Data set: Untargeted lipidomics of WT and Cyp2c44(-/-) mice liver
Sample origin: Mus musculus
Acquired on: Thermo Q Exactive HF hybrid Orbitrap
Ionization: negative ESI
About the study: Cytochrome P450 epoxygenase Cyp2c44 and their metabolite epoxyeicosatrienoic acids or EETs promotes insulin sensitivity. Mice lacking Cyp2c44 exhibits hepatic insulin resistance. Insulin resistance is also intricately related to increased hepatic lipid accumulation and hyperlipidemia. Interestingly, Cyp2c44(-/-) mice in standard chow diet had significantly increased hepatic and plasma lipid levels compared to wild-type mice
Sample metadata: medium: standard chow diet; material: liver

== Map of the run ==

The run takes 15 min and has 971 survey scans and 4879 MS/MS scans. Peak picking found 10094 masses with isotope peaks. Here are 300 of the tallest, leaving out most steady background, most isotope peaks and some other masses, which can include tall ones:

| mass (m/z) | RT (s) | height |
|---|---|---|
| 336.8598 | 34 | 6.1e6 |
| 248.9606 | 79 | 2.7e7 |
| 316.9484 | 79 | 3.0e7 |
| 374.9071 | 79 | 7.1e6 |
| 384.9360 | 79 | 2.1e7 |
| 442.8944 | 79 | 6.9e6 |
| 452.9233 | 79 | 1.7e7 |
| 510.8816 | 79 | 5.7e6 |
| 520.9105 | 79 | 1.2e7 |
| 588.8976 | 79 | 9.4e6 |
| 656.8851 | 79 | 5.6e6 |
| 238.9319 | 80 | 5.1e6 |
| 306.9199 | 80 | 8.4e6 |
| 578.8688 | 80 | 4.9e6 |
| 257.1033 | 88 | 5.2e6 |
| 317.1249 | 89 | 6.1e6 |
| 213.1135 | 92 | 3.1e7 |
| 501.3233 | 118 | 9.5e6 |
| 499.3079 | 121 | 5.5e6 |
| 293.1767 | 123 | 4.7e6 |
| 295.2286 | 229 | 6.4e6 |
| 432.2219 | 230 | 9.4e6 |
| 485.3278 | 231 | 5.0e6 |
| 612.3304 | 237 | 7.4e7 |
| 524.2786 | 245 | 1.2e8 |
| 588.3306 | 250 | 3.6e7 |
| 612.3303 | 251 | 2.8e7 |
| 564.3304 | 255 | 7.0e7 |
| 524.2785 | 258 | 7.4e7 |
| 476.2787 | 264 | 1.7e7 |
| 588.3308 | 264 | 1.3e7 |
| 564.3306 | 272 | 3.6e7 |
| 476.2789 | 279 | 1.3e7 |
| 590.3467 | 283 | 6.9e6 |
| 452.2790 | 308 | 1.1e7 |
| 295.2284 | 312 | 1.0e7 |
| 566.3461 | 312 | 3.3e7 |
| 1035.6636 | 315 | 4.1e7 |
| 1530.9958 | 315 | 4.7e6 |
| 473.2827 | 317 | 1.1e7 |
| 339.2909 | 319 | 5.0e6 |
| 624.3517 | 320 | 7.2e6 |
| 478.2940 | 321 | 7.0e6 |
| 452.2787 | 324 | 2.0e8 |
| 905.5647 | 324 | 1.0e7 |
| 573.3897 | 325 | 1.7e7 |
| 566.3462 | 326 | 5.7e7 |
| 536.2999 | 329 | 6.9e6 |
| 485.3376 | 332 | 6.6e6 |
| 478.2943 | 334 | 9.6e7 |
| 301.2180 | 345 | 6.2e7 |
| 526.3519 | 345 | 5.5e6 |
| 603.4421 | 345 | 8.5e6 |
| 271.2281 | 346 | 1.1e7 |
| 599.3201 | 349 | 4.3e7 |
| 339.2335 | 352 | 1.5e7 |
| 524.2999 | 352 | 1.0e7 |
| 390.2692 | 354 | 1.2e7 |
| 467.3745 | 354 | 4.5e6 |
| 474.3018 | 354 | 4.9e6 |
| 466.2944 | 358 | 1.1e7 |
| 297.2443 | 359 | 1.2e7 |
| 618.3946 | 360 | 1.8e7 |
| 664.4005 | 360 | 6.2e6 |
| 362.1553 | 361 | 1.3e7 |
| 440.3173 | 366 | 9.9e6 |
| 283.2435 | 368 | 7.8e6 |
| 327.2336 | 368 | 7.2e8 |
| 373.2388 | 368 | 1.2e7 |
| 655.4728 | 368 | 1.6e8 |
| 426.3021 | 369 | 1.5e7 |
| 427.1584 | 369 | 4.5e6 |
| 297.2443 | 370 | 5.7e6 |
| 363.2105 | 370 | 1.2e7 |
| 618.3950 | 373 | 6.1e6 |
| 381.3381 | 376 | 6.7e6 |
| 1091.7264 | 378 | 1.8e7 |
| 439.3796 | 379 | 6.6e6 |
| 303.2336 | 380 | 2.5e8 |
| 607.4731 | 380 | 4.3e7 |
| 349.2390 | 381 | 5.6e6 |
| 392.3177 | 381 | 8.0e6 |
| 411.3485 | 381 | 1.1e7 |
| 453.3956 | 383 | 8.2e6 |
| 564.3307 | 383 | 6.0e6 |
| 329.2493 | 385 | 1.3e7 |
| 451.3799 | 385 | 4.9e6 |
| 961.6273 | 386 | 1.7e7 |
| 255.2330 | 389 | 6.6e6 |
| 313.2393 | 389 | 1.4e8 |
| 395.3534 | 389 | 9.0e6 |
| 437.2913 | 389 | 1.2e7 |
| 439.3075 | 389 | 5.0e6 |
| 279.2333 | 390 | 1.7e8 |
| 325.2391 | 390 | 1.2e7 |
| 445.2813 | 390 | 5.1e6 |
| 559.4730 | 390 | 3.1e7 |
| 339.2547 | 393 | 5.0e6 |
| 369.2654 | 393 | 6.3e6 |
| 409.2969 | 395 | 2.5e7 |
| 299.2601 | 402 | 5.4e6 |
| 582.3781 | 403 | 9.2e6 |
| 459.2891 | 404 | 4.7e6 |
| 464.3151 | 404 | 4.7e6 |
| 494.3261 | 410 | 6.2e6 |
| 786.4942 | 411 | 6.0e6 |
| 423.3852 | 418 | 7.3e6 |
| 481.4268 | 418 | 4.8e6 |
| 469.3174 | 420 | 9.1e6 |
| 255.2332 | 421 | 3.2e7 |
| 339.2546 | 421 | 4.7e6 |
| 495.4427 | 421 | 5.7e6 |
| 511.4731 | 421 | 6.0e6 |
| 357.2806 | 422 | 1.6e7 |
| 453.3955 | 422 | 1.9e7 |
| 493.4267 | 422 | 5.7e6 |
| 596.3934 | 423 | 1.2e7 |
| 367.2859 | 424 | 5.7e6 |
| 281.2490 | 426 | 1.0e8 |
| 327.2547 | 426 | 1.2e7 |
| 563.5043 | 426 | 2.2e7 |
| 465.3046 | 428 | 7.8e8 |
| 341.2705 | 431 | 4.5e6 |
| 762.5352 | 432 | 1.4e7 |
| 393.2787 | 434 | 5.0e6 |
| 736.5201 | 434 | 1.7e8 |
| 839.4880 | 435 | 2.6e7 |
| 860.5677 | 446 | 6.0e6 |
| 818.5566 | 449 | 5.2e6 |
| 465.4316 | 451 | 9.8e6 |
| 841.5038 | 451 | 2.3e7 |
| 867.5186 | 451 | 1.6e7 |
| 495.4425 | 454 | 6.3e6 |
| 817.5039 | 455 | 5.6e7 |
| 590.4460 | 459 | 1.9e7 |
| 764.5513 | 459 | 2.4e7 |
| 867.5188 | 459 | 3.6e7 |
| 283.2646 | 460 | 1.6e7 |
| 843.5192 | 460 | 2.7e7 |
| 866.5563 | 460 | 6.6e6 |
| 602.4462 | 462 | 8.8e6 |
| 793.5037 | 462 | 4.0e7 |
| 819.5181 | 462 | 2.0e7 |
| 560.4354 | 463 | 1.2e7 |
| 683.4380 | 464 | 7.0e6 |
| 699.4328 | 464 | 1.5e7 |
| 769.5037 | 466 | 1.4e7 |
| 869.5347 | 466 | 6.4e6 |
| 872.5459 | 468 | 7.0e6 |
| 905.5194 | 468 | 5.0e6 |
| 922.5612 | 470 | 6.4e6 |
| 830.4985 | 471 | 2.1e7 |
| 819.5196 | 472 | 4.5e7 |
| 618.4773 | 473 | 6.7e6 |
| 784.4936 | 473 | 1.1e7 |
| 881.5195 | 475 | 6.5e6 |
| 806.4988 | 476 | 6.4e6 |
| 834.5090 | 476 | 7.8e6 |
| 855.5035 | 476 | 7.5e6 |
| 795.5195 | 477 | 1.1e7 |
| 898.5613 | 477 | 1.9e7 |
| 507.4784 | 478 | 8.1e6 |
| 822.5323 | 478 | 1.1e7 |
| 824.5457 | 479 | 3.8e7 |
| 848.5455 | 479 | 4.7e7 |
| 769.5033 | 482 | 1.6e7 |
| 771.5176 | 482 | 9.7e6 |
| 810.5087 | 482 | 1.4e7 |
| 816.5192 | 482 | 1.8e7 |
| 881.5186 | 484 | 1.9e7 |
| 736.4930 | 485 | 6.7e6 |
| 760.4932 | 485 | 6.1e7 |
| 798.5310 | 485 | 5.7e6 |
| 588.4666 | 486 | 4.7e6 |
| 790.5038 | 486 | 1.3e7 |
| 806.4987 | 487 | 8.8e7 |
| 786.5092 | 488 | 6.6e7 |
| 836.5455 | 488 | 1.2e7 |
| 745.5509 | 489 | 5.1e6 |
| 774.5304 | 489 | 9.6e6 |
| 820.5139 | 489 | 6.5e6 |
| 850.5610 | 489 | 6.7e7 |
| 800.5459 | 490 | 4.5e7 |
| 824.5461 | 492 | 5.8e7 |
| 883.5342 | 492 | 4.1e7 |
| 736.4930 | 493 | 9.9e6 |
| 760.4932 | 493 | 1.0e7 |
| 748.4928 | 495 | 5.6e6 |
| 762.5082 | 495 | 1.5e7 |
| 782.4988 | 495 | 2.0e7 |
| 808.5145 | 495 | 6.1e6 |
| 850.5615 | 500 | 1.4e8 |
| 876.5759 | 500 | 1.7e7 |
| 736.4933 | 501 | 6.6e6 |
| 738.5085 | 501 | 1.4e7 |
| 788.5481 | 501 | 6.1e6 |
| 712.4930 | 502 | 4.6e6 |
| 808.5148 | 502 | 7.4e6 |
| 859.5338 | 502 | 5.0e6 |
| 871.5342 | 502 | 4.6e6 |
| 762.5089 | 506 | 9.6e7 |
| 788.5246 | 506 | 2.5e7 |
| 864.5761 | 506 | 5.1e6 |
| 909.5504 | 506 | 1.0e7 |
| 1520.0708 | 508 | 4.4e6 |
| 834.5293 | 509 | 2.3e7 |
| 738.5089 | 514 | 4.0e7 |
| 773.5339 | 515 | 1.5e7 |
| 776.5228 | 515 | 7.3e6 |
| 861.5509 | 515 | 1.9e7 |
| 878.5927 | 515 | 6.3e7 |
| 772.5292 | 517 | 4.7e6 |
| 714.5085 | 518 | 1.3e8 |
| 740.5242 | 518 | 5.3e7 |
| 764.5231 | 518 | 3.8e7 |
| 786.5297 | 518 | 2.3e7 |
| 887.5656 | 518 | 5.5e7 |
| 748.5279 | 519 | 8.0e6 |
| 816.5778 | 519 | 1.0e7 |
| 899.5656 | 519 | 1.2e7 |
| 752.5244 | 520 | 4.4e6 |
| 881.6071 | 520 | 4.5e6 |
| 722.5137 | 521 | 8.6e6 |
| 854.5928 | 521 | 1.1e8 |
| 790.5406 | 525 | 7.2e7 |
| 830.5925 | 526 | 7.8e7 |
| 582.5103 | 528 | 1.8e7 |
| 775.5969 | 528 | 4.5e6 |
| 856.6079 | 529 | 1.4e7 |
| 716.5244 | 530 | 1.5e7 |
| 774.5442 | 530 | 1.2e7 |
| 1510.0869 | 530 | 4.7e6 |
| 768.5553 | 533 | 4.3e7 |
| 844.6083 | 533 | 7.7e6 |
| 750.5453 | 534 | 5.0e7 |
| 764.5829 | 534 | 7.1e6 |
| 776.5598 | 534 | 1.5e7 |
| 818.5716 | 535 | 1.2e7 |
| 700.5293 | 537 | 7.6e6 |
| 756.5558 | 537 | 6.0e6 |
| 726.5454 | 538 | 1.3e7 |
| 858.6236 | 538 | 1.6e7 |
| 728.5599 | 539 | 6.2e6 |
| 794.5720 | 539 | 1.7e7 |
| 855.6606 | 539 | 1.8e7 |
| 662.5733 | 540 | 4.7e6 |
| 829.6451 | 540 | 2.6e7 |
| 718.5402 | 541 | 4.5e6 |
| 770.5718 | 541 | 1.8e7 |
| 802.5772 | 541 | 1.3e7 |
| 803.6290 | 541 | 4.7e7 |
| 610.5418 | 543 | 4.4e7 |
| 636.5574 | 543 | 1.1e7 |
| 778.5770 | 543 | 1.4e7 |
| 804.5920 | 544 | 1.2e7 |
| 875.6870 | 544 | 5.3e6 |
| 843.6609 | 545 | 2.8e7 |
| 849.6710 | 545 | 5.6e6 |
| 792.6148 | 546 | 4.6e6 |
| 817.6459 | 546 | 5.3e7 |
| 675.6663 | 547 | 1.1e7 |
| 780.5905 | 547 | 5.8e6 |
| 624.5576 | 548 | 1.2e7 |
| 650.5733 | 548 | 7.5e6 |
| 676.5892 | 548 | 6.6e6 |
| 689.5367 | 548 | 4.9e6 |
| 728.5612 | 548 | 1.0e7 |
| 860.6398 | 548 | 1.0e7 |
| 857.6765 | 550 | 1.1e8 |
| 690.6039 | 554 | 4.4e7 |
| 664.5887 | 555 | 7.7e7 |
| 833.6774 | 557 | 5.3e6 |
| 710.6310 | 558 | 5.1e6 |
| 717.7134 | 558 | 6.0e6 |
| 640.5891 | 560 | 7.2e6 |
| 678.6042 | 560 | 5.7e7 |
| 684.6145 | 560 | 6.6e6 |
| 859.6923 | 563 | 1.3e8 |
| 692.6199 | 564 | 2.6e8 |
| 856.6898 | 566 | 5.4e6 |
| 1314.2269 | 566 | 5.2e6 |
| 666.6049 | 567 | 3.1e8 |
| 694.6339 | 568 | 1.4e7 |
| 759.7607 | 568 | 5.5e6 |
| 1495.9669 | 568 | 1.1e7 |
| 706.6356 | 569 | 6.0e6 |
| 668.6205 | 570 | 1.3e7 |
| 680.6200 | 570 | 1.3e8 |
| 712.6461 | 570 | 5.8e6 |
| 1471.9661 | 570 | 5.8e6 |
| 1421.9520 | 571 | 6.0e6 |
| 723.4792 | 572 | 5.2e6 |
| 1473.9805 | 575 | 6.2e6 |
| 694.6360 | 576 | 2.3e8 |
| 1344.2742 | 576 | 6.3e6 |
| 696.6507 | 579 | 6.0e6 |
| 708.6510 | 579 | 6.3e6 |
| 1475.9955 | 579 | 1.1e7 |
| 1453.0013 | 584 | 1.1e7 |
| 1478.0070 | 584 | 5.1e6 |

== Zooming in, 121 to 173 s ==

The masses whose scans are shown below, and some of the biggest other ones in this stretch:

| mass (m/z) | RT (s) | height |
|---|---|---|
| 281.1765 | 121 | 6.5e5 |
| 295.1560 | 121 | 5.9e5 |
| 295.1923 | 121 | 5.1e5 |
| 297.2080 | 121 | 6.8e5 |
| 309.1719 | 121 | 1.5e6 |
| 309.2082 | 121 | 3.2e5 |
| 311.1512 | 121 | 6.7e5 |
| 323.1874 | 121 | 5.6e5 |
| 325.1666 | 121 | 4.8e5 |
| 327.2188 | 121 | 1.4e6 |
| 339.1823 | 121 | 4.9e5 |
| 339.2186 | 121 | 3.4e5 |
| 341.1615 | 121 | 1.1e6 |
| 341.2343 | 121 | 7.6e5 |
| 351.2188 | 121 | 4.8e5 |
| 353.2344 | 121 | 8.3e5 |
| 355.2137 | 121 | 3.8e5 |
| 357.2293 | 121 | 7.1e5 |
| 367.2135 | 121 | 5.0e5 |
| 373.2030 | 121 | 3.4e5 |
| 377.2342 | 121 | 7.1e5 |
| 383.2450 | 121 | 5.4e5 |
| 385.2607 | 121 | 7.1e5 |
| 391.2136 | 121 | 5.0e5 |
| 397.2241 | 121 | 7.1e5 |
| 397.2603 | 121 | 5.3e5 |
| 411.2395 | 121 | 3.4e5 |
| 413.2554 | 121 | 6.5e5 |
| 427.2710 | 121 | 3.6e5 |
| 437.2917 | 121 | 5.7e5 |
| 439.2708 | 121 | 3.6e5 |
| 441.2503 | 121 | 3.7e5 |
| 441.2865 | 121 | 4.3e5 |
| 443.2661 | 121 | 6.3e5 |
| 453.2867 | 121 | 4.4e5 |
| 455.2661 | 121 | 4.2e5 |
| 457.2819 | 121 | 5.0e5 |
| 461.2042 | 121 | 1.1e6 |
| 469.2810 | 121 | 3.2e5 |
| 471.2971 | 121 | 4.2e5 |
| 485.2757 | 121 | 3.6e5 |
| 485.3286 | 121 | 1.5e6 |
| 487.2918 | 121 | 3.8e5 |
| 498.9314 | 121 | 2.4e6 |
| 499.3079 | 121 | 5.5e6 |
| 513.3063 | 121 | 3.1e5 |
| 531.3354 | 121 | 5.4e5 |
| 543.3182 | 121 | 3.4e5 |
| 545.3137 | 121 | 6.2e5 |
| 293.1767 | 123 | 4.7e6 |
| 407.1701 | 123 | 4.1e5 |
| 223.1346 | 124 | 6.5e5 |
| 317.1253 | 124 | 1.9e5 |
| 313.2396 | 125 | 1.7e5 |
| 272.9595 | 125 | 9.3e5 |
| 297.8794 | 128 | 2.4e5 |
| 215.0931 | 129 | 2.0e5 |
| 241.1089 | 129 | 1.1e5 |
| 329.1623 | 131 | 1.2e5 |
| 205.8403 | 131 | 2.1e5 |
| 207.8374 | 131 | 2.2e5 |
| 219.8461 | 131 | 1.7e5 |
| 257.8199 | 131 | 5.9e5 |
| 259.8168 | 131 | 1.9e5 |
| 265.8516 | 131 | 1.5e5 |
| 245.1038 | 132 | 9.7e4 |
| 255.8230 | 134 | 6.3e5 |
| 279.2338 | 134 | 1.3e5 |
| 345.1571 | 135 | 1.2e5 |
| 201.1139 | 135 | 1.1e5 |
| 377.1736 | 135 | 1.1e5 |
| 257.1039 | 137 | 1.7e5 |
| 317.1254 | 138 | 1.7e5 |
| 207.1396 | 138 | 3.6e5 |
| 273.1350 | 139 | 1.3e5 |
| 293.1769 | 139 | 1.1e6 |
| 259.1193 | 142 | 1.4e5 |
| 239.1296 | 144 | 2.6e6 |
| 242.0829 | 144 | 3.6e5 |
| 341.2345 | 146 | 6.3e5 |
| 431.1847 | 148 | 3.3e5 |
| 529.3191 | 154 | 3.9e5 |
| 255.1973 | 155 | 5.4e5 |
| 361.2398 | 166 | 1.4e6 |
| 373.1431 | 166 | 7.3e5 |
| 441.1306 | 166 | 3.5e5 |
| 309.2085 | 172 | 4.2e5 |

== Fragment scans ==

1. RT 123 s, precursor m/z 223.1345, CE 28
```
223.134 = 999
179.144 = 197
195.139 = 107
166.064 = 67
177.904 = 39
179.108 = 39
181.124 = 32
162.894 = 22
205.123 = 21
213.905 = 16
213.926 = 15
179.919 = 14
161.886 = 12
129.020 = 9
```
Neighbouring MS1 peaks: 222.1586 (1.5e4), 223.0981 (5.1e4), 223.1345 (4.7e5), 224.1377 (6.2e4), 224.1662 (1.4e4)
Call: The ion is C13H19O3-.
Peaks:
- 166.064 C9H10O3-•
- 179.108 C11H15O2- (C2H4O lost)
- 179.144 C12H19O- (CO2 lost)
- 181.124 C11H17O2- (C2H2O lost)
- 195.139 C12H19O2- (CO lost)
- 205.123 C13H17O2- (H2O lost)
- 223.134 C13H19O3- (precursor)

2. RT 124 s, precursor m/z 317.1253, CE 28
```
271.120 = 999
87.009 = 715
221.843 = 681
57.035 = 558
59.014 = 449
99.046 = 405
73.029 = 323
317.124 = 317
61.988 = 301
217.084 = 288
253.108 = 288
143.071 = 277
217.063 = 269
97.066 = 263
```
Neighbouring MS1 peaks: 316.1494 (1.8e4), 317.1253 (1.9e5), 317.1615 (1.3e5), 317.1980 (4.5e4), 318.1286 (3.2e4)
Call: The ion is C14H21O8-.
Peaks:
- 57.035 C3H5O-
- 59.014 C2H3O2-
- 73.029 C3H5O2-
- 87.009 C3H3O3-
- 97.066 C6H9O-
- 99.046 C5H7O2-
- 143.071 C7H11O3- (C7H10O5 lost)
- 253.108 C13H17O5- (CH2O2 + H2O lost)
- 271.120 C13H19O6- (CH2O2 lost)
- 317.124 C14H21O8- (precursor)

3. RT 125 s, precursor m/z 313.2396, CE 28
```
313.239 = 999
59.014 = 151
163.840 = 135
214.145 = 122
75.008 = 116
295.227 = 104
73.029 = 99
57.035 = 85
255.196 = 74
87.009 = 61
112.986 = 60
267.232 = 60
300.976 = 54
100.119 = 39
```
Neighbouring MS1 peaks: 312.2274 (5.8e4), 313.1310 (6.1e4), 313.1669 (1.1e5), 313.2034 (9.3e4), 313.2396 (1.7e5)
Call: Tentative composition C18H33O4-. The spectrum may be mixed.
Peaks:
- 57.035 C3H5O-
- 59.014 C2H3O2-
- 73.029 C3H5O2-
- 75.008 C2H3O3-
- 87.009 C3H3O3-
- 295.227 C18H31O3- (H2O lost)
- 313.239 C18H33O4- (precursor)

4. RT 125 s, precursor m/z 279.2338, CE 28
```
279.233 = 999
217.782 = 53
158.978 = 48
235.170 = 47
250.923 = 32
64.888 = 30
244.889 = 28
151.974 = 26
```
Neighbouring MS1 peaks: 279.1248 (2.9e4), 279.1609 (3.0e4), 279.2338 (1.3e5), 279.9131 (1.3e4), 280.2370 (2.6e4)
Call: Tentative composition C18H31O2-.

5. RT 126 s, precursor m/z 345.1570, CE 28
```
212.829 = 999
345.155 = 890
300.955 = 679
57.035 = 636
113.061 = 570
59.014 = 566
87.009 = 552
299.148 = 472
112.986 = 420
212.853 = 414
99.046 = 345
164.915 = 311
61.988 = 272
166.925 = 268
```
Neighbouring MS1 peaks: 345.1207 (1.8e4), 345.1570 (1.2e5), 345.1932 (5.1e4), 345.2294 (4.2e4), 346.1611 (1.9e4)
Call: Small ions: 113.061 C6H9O2-, 99.046 C5H7O2-, 87.009 C3H3O3-, 59.014 C2H3O2-, 57.035 C3H5O-. No confident formula. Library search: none. The spectrum may be mixed.

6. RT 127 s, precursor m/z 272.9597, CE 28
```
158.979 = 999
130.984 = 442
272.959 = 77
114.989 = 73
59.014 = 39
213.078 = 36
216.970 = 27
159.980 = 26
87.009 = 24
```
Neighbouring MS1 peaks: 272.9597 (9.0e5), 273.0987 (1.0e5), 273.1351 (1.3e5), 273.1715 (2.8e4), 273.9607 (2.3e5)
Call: Reads as inorganic or metal-containing ion.

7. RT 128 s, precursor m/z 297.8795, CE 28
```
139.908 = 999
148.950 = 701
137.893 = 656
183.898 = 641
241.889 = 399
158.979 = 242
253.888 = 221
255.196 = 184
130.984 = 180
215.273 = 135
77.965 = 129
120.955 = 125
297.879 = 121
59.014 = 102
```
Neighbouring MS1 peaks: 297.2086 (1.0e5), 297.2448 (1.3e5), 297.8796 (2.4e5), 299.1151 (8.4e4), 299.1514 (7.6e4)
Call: Reads as inorganic or metal-containing ion. The spectrum may be mixed.

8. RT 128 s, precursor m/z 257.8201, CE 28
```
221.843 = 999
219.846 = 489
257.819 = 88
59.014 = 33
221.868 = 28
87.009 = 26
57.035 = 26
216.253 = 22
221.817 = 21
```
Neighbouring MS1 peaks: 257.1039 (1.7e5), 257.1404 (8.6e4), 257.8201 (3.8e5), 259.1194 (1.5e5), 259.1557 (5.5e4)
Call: Reads as inorganic or metal-containing ion.

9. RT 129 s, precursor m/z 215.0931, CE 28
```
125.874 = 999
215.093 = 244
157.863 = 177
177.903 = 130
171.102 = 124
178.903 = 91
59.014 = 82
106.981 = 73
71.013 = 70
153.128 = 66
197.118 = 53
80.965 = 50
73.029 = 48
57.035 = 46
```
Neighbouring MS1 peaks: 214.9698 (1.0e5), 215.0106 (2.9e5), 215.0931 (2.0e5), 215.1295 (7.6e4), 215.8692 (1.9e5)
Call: Tentative composition C10H15O5-. The spectrum may be mixed.

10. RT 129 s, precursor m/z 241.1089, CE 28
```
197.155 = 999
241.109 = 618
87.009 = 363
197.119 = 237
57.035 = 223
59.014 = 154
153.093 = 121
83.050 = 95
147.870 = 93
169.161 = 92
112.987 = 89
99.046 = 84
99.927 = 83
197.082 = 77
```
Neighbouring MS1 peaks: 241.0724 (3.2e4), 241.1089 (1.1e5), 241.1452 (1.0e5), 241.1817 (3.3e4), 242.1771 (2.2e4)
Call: Tentative composition C12H17O5-. The spectrum may be mixed.
Peaks:
- 57.035 C3H5O- (C9H12O4 lost)
- 59.014 C2H3O2- (C10H14O3 lost)
- 83.050 C5H7O- (C7H10O4 lost)
- 87.009 C3H3O3- (C9H14O2 lost)
- 99.046 C5H7O2- (C7H10O3 lost)
- 153.093 C9H13O2- (C3H4O3 lost)
- 197.082 C10H13O4- (C2H4O lost)
- 197.119 C11H17O3- (CO2 lost)
- 241.109 C12H17O5- (precursor)

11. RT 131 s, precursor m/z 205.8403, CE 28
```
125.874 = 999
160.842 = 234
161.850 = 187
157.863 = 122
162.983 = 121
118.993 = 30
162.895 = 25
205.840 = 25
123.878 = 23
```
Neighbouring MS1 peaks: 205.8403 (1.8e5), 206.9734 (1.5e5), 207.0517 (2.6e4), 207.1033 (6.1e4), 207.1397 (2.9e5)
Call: Reads as inorganic or metal-containing ion.

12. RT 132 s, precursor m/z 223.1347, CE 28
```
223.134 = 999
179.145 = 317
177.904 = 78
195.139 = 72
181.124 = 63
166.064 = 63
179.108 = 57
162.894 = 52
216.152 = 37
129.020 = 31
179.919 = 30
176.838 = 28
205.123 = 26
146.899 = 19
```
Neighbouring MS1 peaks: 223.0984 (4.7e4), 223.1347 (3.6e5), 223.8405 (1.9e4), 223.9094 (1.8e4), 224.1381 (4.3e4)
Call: The ion is C13H19O3-.
Peaks:
- 166.064 C9H10O3-•
- 179.108 C11H15O2- (C2H4O lost)
- 179.145 C12H19O- (CO2 lost)
- 181.124 C11H17O2- (C2H2O lost)
- 195.139 C12H19O2- (CO lost)
- 205.123 C13H17O2- (H2O lost)
- 223.134 C13H19O3- (precursor)

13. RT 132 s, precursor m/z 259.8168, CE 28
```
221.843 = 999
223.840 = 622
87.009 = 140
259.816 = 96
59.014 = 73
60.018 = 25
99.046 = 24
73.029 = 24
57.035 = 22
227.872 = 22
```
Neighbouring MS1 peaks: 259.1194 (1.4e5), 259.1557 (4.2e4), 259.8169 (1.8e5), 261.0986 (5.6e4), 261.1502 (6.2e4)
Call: Reads as inorganic or metal-containing ion. The spectrum may be mixed.

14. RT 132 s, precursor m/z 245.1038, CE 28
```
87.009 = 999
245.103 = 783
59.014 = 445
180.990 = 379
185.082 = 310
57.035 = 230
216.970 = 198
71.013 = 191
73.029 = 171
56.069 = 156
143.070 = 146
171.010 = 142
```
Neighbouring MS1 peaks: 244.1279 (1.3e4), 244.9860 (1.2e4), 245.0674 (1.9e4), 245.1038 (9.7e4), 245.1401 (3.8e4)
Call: The ion is C11H17O6-.
Peaks:
- 57.035 C3H5O- (C8H12O5 lost)
- 59.014 C2H3O2- (C9H14O4 lost)
- 71.013 C3H3O2- (C8H14O4 lost)
- 73.029 C3H5O2- (C8H12O4 lost)
- 87.009 C3H3O3- (C8H14O3 lost)
- 185.082 C9H13O4- (C2H4O2 lost)
- 245.103 C11H17O6- (precursor)

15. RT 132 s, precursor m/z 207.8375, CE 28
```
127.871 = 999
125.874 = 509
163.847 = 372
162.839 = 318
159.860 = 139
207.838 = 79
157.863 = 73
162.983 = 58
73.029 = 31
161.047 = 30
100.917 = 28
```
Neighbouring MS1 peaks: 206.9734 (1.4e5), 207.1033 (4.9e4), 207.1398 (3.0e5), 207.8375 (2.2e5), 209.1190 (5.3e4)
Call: Reads as inorganic or metal-containing ion. The spectrum may be mixed.

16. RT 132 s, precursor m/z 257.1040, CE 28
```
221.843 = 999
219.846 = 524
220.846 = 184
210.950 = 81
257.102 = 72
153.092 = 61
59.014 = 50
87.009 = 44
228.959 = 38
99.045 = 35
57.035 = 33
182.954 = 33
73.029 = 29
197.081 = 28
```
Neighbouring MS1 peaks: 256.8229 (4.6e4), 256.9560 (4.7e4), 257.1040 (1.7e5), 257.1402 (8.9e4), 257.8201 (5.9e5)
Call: Tentative composition C12H17O6-. This ion alone may not settle the call. Some main peaks are unassigned, so the spectrum may be mixed. The spectrum may be mixed.

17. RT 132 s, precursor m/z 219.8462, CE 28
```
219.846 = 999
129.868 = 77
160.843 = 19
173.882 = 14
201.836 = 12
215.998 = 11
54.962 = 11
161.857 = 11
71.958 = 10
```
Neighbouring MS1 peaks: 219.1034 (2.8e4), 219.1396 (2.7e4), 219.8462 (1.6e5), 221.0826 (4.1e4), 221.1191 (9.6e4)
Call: Reads as inorganic or metal-containing ion. This scan alone may not settle the call.

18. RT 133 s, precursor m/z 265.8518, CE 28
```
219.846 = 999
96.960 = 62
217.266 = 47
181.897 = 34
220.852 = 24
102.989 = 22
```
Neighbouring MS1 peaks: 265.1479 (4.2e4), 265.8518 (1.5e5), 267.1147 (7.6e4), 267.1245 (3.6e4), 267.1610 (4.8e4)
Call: Reads as inorganic or metal-containing ion.

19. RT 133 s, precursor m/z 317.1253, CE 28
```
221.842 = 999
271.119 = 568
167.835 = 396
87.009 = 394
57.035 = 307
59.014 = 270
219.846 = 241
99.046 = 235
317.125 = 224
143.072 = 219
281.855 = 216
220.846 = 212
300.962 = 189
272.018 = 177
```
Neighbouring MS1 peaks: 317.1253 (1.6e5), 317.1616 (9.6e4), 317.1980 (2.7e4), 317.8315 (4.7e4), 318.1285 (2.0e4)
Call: Tentative composition C14H21O8-. The spectrum may be mixed.

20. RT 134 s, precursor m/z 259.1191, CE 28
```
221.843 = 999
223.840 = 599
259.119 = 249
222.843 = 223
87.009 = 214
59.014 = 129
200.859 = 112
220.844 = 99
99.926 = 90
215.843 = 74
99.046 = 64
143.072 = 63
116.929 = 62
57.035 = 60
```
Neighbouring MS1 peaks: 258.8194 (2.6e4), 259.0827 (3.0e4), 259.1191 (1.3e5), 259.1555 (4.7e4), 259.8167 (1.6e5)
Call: Tentative composition C12H19O6-. The call may need more than this one scan. Some main peaks are unassigned, so the spectrum may be mixed. The spectrum may be mixed.

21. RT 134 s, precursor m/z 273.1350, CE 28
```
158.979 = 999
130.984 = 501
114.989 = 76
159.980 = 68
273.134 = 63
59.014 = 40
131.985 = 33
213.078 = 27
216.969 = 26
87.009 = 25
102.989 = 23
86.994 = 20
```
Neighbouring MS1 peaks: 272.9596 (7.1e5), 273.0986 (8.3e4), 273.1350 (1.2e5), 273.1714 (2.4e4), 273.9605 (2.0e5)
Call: Tentative composition C13H21O6-. The call may need more than this one scan. Some main peaks are unassigned, so the spectrum may be mixed. The spectrum may be mixed.

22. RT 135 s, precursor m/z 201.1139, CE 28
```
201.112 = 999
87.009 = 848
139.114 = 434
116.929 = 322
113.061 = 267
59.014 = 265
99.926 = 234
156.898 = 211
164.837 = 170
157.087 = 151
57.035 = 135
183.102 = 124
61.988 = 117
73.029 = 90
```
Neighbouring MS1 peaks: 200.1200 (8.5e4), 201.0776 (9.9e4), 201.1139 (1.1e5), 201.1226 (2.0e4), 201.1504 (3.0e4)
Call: The ion is C10H17O4-.
Peaks:
- 57.035 C3H5O- (C7H12O3 lost)
- 59.014 C2H3O2- (C8H14O2 lost)
- 73.029 C3H5O2- (C7H12O2 lost)
- 87.009 C3H3O3- (C7H14O lost)
- 113.061 C6H9O2- (C4H8O2 lost)
- 139.114 C9H15O- (CH2O3 lost)
- 157.087 C8H13O3- (C2H4O lost)
- 183.102 C10H15O3- (H2O lost)
- 201.112 C10H17O4- (precursor)

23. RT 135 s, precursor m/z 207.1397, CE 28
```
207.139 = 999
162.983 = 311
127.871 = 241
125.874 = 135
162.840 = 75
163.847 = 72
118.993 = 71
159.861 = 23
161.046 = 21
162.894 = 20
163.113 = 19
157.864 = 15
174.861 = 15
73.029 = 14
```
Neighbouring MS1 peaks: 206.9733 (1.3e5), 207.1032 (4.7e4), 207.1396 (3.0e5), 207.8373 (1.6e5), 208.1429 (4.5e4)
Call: Reads as inorganic or metal-containing ion. The spectrum may be mixed.

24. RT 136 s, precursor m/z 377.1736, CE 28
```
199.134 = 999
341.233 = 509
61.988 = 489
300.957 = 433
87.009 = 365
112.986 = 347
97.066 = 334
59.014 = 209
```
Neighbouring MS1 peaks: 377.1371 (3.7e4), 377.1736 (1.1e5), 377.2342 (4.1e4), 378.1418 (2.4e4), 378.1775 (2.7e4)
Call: Small ions: 97.066 C6H9O-, 87.009 C3H3O3-, 59.014 C2H3O2-. No confident formula. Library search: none. The spectrum may be mixed.

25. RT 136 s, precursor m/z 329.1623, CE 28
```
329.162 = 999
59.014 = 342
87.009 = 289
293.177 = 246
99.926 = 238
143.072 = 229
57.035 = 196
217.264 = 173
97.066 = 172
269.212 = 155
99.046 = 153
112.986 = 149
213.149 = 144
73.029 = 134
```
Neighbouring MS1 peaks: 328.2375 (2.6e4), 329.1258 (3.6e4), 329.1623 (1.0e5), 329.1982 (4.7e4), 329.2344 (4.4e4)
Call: Tentative composition C16H25O7-. This scan alone may not settle the call. The spectrum may be mixed.

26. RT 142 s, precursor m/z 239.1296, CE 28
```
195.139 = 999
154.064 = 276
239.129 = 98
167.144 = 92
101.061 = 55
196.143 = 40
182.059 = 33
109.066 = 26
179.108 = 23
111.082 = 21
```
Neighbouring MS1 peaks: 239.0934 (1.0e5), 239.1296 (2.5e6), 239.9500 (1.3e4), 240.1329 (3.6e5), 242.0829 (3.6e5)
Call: The ion is C13H19O4-.
Peaks:
- 101.061 C5H9O2- (C8H10O2 lost)
- 154.064 C8H10O3-•
- 167.144 C11H19O- (C2O3 lost)
- 195.139 C12H19O2- (CO2 lost)
- 239.129 C13H19O4- (precursor)

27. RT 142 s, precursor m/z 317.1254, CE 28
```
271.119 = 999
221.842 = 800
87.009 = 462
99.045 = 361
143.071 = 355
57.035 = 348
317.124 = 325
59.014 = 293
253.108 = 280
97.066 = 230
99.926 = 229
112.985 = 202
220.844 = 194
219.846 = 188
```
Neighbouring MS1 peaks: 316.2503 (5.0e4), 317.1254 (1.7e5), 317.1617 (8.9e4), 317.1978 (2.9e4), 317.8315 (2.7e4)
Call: The ion is C14H21O8-.
Peaks:
- 57.035 C3H5O-
- 59.014 C2H3O2-
- 87.009 C3H3O3-
- 97.066 C6H9O-
- 99.045 C5H7O2-
- 143.071 C7H11O3- (C7H10O5 lost)
- 253.108 C13H17O5- (CH2O2 + H2O lost)
- 271.119 C13H19O6- (CH2O2 lost)
- 317.124 C14H21O8- (precursor)

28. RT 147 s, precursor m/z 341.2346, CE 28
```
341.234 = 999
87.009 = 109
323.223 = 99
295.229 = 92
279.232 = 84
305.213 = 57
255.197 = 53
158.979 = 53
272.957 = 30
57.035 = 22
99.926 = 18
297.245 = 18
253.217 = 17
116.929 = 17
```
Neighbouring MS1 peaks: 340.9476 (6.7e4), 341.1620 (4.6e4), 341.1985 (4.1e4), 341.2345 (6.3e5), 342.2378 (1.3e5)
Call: Tentative composition C19H33O5-.
Peaks:
- 57.035 C3H5O-
- 87.009 C3H3O3-
- 253.217 C16H29O2- (C3H4O3 lost)
- 255.197 C15H27O3- (C4H6O2 lost)
- 279.232 C18H31O2- (CH2O3 lost)
- 295.229 C18H31O3- (CH2O2 lost)
- 297.245 C18H33O3- (CO2 lost)
- 305.213 C19H29O3- (2 H2O lost)
- 323.223 C19H31O4- (H2O lost)
- 341.234 C19H33O5- (precursor)

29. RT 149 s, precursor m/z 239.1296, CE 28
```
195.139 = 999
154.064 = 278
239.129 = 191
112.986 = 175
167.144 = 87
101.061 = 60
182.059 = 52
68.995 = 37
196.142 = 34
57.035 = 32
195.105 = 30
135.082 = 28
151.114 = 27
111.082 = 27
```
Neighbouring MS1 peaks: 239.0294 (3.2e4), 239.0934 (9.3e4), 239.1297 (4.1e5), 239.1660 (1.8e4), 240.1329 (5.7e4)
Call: The ion is C13H19O4-.
Peaks:
- 101.061 C5H9O2- (C8H10O2 lost)
- 154.064 C8H10O3-•
- 167.144 C11H19O- (C2O3 lost)
- 195.139 C12H19O2- (CO2 lost)
- 239.129 C13H19O4- (precursor)

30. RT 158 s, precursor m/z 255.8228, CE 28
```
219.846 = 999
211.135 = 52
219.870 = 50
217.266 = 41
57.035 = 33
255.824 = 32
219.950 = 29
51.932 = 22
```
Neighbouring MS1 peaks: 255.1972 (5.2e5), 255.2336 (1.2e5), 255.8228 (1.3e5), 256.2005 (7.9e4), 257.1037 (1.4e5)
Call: Reads as inorganic or metal-containing ion. The spectrum may be mixed.

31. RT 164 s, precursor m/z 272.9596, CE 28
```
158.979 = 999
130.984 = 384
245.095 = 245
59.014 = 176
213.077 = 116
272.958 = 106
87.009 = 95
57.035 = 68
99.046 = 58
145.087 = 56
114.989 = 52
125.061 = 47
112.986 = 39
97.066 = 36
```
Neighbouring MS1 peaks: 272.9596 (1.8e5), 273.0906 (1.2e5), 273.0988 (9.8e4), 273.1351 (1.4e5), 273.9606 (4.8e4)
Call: Small ions: 59.014 C2H3O2-, 57.035 C3H5O-. No confident formula. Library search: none. The spectrum may be mixed.

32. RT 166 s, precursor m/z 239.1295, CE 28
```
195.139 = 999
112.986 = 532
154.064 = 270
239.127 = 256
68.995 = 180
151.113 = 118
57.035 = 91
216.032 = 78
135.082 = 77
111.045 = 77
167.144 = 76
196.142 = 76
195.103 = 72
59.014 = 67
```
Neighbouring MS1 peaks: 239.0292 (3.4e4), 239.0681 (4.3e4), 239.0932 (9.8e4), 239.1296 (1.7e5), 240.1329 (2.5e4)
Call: Tentative composition C13H19O4-. The spectrum may be mixed.
Peaks:
- 57.035 C3H5O- (C10H14O3 lost)
- 59.014 C2H3O2- (C11H16O2 lost)
- 111.045 C6H7O2- (C7H12O2 lost)
- 135.082 C9H11O- (C4H8O3 lost)
- 151.113 C10H15O- (C3H4O3 lost)
- 154.064 C8H10O3-•
- 167.144 C11H19O- (C2O3 lost)
- 195.103 C11H15O3- (C2H4O lost)
- 195.139 C12H19O2- (CO2 lost)
- 239.127 C13H19O4- (precursor)

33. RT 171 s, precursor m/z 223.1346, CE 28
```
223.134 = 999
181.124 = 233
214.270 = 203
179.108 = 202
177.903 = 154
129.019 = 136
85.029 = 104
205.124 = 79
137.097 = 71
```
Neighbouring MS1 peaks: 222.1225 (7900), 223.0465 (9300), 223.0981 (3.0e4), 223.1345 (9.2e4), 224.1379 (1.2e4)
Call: The ion is C13H19O3-.
Peaks:
- 85.029 C4H5O2- (C9H14O lost)
- 137.097 C9H13O- (C4H6O2 lost)
- 179.108 C11H15O2- (C2H4O lost)
- 181.124 C11H17O2- (C2H2O lost)
- 205.124 C13H17O2- (H2O lost)
- 223.134 C13H19O3- (precursor)

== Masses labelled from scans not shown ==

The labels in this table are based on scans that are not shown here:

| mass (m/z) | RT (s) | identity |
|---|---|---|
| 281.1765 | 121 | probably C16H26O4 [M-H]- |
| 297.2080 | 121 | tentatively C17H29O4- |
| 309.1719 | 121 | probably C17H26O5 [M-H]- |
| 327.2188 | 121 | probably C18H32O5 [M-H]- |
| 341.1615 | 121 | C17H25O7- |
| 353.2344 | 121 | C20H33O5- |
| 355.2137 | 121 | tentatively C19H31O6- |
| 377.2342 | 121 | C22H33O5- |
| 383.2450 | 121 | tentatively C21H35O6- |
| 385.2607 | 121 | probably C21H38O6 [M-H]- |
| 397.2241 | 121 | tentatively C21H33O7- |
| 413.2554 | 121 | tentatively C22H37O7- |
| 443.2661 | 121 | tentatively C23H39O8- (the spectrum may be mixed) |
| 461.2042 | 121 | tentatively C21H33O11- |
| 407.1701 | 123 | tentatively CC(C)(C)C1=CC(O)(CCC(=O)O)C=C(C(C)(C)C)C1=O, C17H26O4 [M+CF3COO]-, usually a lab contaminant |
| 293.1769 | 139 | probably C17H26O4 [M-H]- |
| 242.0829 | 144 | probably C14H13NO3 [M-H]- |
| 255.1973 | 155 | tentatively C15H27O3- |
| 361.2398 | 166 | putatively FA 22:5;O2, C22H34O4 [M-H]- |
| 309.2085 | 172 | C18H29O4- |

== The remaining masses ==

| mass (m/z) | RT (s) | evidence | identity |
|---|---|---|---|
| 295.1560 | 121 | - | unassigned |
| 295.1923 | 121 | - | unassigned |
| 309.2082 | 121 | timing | probably [M-H-H2O]- of the molecule that gives 327.2188 (C18H32O5) |
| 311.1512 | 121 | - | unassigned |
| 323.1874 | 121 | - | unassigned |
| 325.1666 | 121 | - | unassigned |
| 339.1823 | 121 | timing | probably [M+HCOO]- of the molecule that gives 407.1701 (tentatively CC(C)(C)C1=CC(O)(CCC(=O)O)C=C(C(C)(C)C)C1=O), usually a lab contaminant |
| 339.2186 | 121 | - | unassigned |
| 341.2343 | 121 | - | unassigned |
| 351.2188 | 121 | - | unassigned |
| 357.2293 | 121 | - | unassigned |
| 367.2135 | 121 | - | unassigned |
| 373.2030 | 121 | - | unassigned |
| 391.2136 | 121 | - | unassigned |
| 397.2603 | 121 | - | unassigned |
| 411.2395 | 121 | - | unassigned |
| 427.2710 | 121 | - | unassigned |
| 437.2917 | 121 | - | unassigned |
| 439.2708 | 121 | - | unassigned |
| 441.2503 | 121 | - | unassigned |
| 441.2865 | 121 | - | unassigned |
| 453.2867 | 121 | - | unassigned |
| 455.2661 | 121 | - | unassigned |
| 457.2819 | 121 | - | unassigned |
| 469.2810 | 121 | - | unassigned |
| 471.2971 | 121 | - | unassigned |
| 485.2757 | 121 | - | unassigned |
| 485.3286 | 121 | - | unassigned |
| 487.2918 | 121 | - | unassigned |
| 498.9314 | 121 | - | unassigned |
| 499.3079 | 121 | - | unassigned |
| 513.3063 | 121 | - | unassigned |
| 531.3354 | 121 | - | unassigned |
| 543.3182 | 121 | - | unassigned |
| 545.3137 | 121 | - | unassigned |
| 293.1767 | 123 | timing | probably [M-H]- of the molecule that gives 407.1701 (tentatively CC(C)(C)C1=CC(O)(CCC(=O)O)C=C(C(C)(C)C)C1=O), usually a lab contaminant |
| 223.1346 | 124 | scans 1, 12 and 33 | C13H19O3- |
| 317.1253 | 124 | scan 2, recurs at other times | C14H21O8- (perhaps background, or a peak's tail) |
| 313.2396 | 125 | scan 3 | tentatively C18H33O4- (the spectrum may be mixed) |
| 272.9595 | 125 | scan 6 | probably an inorganic or metal-containing ion |
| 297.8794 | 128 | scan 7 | probably an inorganic or metal-containing ion |
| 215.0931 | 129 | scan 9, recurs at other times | tentatively C10H15O5- (the spectrum may be mixed) (perhaps background, or a peak's tail) |
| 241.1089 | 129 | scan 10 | tentatively C12H17O5- (the spectrum may be mixed) |
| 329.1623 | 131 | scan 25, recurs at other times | tentatively C16H25O7- (the spectrum may be mixed) (perhaps background, or a peak's tail) |
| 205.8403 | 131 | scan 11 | probably an inorganic or metal-containing ion |
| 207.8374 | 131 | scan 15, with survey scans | probably an isotope peak of 205.8403 |
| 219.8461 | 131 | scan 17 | probably an inorganic or metal-containing ion |
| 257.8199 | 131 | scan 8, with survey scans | probably an isotope peak of 255.8230 |
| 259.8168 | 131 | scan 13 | probably an inorganic or metal-containing ion |
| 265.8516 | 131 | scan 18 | probably an inorganic or metal-containing ion |
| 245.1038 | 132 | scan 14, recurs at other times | C11H17O6- (perhaps background, or a peak's tail) |
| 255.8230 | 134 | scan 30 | probably an inorganic or metal-containing ion |
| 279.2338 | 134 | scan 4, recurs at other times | tentatively C18H31O2- (perhaps background, or a peak's tail) |
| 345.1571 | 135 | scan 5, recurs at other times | unassigned (perhaps background, or a peak's tail) |
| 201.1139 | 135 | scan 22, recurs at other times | C10H17O4- (perhaps background, or a peak's tail) |
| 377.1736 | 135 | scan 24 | unassigned |
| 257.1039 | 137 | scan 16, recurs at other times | tentatively C12H17O6- (the spectrum may be mixed) (perhaps background, or a peak's tail) |
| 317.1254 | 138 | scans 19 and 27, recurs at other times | tentatively C14H21O8- (the spectrum may be mixed) (perhaps background, or a peak's tail) |
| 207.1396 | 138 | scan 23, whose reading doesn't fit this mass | unassigned |
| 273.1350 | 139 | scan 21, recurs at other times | tentatively C13H21O6- (the spectrum may be mixed) (perhaps background, or a peak's tail) |
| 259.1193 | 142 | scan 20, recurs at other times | tentatively C12H19O6- (the spectrum may be mixed) (perhaps background, or a peak's tail) |
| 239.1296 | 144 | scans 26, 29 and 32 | C13H19O4- |
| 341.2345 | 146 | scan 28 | tentatively C19H33O5- |
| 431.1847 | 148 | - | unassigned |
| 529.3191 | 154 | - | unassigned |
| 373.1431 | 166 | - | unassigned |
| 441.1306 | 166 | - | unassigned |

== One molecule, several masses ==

- At 121 s, 2 masses probably come from one molecule, C18H32O5: 327.2188 [M-H]- and 309.2082 [M-H-H2O]-.
- At 123 s, 3 masses probably come from one molecule, tentatively CC(C)(C)C1=CC(O)(CCC(=O)O)C=C(C(C)(C)C)C1=O (C17H26O4), usually a lab contaminant: 407.1701 [M+CF3COO]-, 293.1767 [M-H]- and 339.1823 [M+HCOO]-.